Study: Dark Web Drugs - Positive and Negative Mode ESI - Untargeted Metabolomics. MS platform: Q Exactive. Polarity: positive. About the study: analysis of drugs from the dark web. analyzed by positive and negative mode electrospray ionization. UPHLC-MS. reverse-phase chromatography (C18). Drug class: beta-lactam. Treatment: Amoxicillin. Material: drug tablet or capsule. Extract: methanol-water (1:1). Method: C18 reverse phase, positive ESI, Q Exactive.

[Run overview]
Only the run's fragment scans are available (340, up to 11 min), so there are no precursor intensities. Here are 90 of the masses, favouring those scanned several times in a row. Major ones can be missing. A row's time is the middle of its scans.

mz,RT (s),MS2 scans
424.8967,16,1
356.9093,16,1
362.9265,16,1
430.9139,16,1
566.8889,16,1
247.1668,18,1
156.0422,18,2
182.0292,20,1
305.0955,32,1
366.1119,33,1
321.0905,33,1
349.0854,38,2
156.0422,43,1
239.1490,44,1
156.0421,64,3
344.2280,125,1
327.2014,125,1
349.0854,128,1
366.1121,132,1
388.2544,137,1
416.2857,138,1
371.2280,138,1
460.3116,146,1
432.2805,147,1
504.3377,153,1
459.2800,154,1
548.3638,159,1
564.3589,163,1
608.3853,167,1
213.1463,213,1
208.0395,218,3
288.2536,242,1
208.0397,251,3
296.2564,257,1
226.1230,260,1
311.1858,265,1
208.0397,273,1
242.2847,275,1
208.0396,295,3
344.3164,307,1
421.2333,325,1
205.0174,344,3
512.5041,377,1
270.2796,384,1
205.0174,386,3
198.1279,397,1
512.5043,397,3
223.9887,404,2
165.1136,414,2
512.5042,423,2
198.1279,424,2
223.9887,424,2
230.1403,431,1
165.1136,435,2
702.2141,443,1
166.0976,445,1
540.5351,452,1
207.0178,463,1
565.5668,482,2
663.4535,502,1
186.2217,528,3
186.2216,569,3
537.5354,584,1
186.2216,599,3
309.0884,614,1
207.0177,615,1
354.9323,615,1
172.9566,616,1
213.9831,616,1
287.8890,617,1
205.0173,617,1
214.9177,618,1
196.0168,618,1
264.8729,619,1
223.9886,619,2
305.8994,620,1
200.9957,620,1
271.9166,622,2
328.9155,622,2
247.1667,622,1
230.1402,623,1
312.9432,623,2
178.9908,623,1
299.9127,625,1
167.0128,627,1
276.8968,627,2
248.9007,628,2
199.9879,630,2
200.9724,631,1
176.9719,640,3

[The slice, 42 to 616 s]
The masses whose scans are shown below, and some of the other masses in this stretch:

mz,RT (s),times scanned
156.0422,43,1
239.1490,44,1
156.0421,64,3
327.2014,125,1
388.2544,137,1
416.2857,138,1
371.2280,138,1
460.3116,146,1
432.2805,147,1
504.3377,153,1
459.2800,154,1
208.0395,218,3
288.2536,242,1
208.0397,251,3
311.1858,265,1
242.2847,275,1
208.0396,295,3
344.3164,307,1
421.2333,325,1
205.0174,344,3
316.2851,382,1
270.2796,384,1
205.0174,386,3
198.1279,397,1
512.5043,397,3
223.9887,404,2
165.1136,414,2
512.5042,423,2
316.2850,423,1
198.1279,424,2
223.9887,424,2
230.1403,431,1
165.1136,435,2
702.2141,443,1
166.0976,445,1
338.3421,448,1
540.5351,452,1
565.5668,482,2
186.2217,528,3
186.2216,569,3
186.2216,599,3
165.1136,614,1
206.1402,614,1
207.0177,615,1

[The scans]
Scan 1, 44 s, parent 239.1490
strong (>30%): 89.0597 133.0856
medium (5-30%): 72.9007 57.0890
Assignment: [M+H]+ of C10H22O6; best candidate, uncertain: pentaethylene glycol, OCCOCCOCCOCCOCCO.
Peak formulas, by exact mass:
  m/z 89.0597 C4H9O2+
  m/z 133.0856 C6H13O3+
Ranked candidates for C10H22O6 [M+H]+:
  pentaethylene glycol, OCCOCCOCCOCCOCCO (65%)
  other (35%)

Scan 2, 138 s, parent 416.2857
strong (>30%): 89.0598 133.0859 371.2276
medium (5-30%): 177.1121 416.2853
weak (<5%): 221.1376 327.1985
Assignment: Likely formula C18H38O9 ([M+NH4]+, ion C18H42NO9+). Likely class: Organooxygen compounds.
Peak formulas, by exact mass:
  m/z 89.0598 C4H9O2+
  m/z 133.0859 C6H13O3+
  m/z 177.1121 C8H17O4+
  m/z 221.1376 C10H21O5+
  m/z 371.2276 C16H35O9+
  m/z 416.2853 C18H42NO9+ precursor
Ranked candidates for C18H38O9 [M+NH4]+:
  3,6,9,12,15,18,21,24-octaoxahexacosan-1-ol, CCOCCOCCOCCOCCOCCOCCOCCOCCO (41%)
  other (59%)

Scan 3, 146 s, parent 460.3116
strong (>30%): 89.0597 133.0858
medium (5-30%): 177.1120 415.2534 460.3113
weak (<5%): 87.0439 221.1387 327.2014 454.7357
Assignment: [M+NH4]+ of C20H42O10; best candidate, uncertain: PEG-10EO, CCOCCOCCOCCOCCOCCOCCOCCOCCOCCO. Likely class: Organooxygen compounds.
Peak formulas, by exact mass:
  m/z 87.0439 C4H7O2+
  m/z 89.0597 C4H9O2+
  m/z 133.0858 C6H13O3+
  m/z 177.1120 C8H17O4+
  m/z 415.2534 C18H39O10+
  m/z 460.3113 C20H46NO10+ precursor
Ranked candidates for C20H42O10 [M+NH4]+:
  PEG-10EO, CCOCCOCCOCCOCCOCCOCCOCCOCCOCCO (54%)
  other (46%)

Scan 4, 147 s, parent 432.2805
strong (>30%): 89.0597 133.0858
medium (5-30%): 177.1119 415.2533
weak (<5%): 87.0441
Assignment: Likely Nonaethylene glycol, OCCOCCOCCOCCOCCOCCOCCOCCOCCO (C18H38O10, [M+NH4]+). Likely class: Organooxygen compounds.
Peak formulas, by exact mass:
  m/z 87.0441 C4H7O2+
  m/z 89.0597 C4H9O2+ from *CCOCCO
  m/z 133.0858 C6H13O3+ from *CCOCCOCCO
  m/z 177.1119 C8H17O4+ from *CCOCCOCCOCCO
  m/z 415.2533 C18H39O10+
Ranked candidates for C18H38O10 [M+NH4]+:
  Nonaethylene glycol, OCCOCCOCCOCCOCCOCCOCCOCCOCCO (88%)
  other (12%)

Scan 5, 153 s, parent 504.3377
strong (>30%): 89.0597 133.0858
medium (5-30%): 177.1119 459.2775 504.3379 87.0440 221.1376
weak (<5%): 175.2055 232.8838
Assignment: [M+NH4]+ of C22H46O11; best candidate, uncertain: CCOCCOCCOCCOCCOCCOCCOCCOCCOCCOCCO. Likely class: Organooxygen compounds.
Peak formulas, by exact mass:
  m/z 87.0440 C4H7O2+
  m/z 89.0597 C4H9O2+
  m/z 133.0858 C6H13O3+
  m/z 177.1119 C8H17O4+
  m/z 221.1376 C10H21O5+
  m/z 504.3379 C22H50NO11+ precursor
Ranked candidates for C22H46O11 [M+NH4]+:
  CCOCCOCCOCCOCCOCCOCCOCCOCCOCCOCCO (64%)
  OCCOCCOCCOCCOCCCCOCCOCCOCCOCCOCCO (3%)
  other (33%)

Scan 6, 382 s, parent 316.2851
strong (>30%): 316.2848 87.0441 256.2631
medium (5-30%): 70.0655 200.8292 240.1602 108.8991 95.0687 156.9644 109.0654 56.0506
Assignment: Ion formula C18H38NO3+; adduct and structure open.
Peak formulas, by exact mass:
  m/z 70.0655 C4H8N+
  m/z 87.0441 C4H7O2+
  m/z 109.0654 C7H9O+
  m/z 256.2631 C16H34NO+
  m/z 316.2848 C18H38NO3+ precursor

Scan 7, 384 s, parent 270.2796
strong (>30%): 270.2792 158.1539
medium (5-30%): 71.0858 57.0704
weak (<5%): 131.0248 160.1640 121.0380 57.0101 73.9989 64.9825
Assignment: Likely formula C17H35NO ([M+H]+, ion C17H36NO+).
Peak formulas, by exact mass:
  m/z 57.0704 C4H9+
  m/z 71.0858 C5H11+
  m/z 158.1539 C9H20NO+
  m/z 270.2792 C17H36NO+ precursor
Ranked candidates for C17H35NO [M+H]+:
  N,N-bis(2-ethylhexyl)formamide, CCCCC(CC)CN(C=O)CC(CC)CCCC (28%)
  N,N-dioctylformamide, CCCCCCCCN(C=O)CCCCCCCC (6%)
  N-octylnonanamide, CCCCCCCCNC(=O)CCCCCCCC (4%)
  other (62%)

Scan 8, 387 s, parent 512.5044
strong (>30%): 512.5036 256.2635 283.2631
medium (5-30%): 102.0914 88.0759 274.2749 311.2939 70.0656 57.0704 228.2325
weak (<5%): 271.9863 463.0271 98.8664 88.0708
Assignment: Ion formula C32H66NO3+; adduct and structure open.
Peak formulas, by exact mass:
  m/z 57.0704 C4H9+
  m/z 70.0656 C4H8N+
  m/z 88.0759 C4H10NO+
  m/z 102.0914 C5H12NO+
  m/z 228.2325 C14H30NO+
  m/z 256.2635 C16H34NO+
  m/z 274.2749 C16H36NO2+
  m/z 283.2631 C18H35O2+
  m/z 311.2939 C20H39O2+
  m/z 512.5036 C32H66NO3+ precursor

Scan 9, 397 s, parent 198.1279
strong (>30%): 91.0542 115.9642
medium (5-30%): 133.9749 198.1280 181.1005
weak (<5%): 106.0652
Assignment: Ion formula C14H16N+; adduct and structure open. Likely class: Benzene and substituted derivatives.
Peak formulas, by exact mass:
  m/z 91.0542 C7H7+
  m/z 181.1005 C14H13+
  m/z 198.1280 C14H16N+ precursor

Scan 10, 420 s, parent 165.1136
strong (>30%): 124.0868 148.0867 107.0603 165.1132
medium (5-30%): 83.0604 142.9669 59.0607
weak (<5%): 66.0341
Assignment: Ion formula C8H13N4+; adduct and structure open.
Peak formulas, by exact mass:
  m/z 59.0607 C2H7N2+
  m/z 83.0604 C4H7N2+
  m/z 107.0603 C6H7N2+
  m/z 124.0868 C6H10N3+
  m/z 148.0867 C8H10N3+
  m/z 165.1132 C8H13N4+ precursor

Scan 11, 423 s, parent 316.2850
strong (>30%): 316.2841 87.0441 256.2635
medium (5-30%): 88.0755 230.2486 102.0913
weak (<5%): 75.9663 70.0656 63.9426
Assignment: Likely formula C18H37NO3 ([M+H]+, ion C18H38NO3+).
Peak formulas, by exact mass:
  m/z 87.0441 C4H7O2+
  m/z 88.0755 C4H10NO+
  m/z 102.0913 C5H12NO+
  m/z 230.2486 C14H32NO+
  m/z 256.2635 C16H34NO+
  m/z 316.2841 C18H38NO3+ precursor
Ranked candidates for C18H37NO3 [M+H]+:
  2-[dodecyl(2-hydroxyethyl)amino]ethyl acetate, CCCCCCCCCCCCN(CCO)CCOC(C)=O (52%)
  other (48%)

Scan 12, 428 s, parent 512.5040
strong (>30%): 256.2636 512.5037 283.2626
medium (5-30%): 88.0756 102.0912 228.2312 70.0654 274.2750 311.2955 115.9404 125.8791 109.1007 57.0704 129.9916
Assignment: Ion formula C32H66NO3+; adduct and structure open.
Peak formulas, by exact mass:
  m/z 57.0704 C4H9+
  m/z 70.0654 C4H8N+
  m/z 88.0756 C4H10NO+
  m/z 102.0912 C5H12NO+
  m/z 109.1007 C8H13+
  m/z 228.2312 C14H30NO+
  m/z 256.2636 C16H34NO+
  m/z 274.2750 C16H36NO2+
  m/z 283.2626 C18H35O2+
  m/z 311.2955 C20H39O2+
  m/z 512.5037 C32H66NO3+ precursor

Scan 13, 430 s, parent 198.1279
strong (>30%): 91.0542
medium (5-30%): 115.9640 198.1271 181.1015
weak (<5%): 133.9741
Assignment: Ion formula C14H16N+; adduct and structure open. Likely class: Benzene and substituted derivatives.
Peak formulas, by exact mass:
  m/z 91.0542 C7H7+
  m/z 181.1015 C14H13+
  m/z 198.1271 C14H16N+ precursor

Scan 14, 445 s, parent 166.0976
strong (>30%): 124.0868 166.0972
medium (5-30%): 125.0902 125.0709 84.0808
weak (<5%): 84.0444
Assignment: Likely formula C8H11N3O ([M+H]+, ion C8H12N3O+). Likely class: Organonitrogen compounds.
Peak formulas, by exact mass:
  m/z 84.0808 C5H10N+
  m/z 124.0868 C6H10N3+
  m/z 125.0709 C6H9N2O+
  m/z 166.0972 C8H12N3O+ precursor
Ranked candidates for C8H11N3O [M+H]+:
  N-(4,6-dimethylpyrimidin-2-yl)acetamide, CC(=O)Nc1nc(C)cc(C)n1 (5%)
  N-(2,5-dimethylpyrimidin-4-yl)acetamide, CC(=O)Nc1nc(C)ncc1C (in silico) (5%)
  other (90%)

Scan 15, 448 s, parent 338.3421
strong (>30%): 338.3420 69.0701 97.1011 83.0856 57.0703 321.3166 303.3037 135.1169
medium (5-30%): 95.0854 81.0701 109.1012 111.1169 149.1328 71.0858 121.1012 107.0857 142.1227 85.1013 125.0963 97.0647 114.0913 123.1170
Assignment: FA 22:1 amide, C22H43NO, [M+H]+ (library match). Class: fatty acid amide.
Peak formulas, by exact mass:
  m/z 57.0703 C4H9+
  m/z 69.0701 C5H9+
  m/z 71.0858 C5H11+
  m/z 81.0701 C6H9+
  m/z 83.0856 C6H11+
  m/z 85.1013 C6H13+
  m/z 95.0854 C7H11+
  m/z 97.0647 C6H9O+
  m/z 97.1011 C7H13+
  m/z 107.0857 C8H11+
  m/z 109.1012 C8H13+
  m/z 111.1169 C8H15+
  m/z 114.0913 C6H12NO+
  m/z 121.1012 C9H13+
  m/z 123.1170 C9H15+
  m/z 125.0963 C8H13O+
  m/z 135.1169 C10H15+
  m/z 142.1227 C8H16NO+
  m/z 149.1328 C11H17+
  m/z 303.3037 C22H39+
  m/z 338.3420 C22H44NO+ precursor

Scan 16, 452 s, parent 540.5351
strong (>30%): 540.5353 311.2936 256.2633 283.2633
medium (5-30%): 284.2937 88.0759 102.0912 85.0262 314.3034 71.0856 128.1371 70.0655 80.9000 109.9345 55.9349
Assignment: Ion formula C34H70NO3+; adduct and structure open.
Peak formulas, by exact mass:
  m/z 70.0655 C4H8N+
  m/z 71.0856 C5H11+
  m/z 88.0759 C4H10NO+
  m/z 102.0912 C5H12NO+
  m/z 256.2633 C16H34NO+
  m/z 283.2633 C18H35O2+
  m/z 284.2937 C18H38NO+
  m/z 311.2936 C20H39O2+
  m/z 540.5353 C34H70NO3+ precursor

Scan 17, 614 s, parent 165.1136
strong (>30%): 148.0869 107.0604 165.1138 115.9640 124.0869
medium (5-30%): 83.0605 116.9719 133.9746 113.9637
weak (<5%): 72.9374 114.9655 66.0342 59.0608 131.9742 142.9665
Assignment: Ion formula C8H13N4+; adduct and structure open.
Peak formulas, by exact mass:
  m/z 59.0608 C2H7N2+
  m/z 66.0342 C4H4N+
  m/z 83.0605 C4H7N2+
  m/z 107.0604 C6H7N2+
  m/z 124.0869 C6H10N3+
  m/z 148.0869 C8H10N3+
  m/z 165.1138 C8H13N4+ precursor

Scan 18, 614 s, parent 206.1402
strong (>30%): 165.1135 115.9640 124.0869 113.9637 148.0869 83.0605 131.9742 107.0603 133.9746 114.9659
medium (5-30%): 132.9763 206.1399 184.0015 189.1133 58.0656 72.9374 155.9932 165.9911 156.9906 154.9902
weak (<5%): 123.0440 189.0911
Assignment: Ion formula C10H16N5+; adduct and structure open.
Peak formulas, by exact mass:
  m/z 58.0656 C3H8N+
  m/z 83.0605 C4H7N2+
  m/z 107.0603 C6H7N2+
  m/z 124.0869 C6H10N3+
  m/z 148.0869 C8H10N3+
  m/z 165.1135 C8H13N4+
  m/z 189.1133 C10H13N4+
  m/z 206.1399 C10H16N5+ precursor

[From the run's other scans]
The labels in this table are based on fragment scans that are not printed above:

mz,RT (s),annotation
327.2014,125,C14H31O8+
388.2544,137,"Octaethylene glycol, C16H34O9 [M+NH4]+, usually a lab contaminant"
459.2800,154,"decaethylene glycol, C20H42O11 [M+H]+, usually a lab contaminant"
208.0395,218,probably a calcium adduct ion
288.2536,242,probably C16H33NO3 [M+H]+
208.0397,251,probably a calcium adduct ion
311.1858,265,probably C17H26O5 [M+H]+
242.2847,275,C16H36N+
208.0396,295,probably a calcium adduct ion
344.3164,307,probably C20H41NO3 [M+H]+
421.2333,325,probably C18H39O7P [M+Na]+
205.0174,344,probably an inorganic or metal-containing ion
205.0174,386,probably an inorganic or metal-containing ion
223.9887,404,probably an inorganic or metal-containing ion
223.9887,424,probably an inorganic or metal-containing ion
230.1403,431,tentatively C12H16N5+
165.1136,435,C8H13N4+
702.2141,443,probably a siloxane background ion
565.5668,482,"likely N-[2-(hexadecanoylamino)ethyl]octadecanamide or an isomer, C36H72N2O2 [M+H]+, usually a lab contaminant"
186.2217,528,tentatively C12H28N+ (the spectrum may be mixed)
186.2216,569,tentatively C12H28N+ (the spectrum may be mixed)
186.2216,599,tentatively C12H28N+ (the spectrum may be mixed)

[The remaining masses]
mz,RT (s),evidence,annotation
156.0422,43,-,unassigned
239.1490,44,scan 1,"tentatively pentaethylene glycol, C10H22O6 [M+H]+, usually a lab contaminant"
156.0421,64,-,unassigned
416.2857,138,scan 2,probably C18H38O9 [M+NH4]+
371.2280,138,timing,"probably [M+H]+ of the molecule that gives 388.2544 (Octaethylene glycol), usually a lab contaminant"
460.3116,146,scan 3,"tentatively PEG-10EO, C20H42O10 [M+NH4]+, usually a lab contaminant"
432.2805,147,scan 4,"likely Nonaethylene glycol, C18H38O10 [M+NH4]+, usually a lab contaminant"
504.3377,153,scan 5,"tentatively CCOCCOCCOCCOCCOCCOCCOCCOCCOCCOCCO, C22H46O11 [M+NH4]+, usually a lab contaminant"
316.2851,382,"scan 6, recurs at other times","C18H38NO3+ (perhaps background, or a peak's tail)"
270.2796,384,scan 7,probably C17H35NO [M+H]+
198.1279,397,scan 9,C14H16N+
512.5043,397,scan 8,C32H66NO3+
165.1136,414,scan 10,C8H13N4+
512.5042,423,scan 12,C32H66NO3+
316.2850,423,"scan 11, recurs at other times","probably C18H37NO3 [M+H]+ (perhaps background, or a peak's tail)"
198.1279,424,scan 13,C14H16N+
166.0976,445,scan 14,probably C8H11N3O [M+H]+
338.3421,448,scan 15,"putatively FA 22:1 amide, C22H43NO [M+H]+, usually a lab contaminant"
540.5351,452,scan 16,C34H70NO3+
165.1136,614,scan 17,C8H13N4+
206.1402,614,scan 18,C10H16N5+
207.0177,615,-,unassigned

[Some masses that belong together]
- At 137 s, 2 masses probably come from one molecule, Octaethylene glycol (C16H34O9), usually a lab contaminant: 388.2544 [M+NH4]+ and 371.2280 [M+H]+.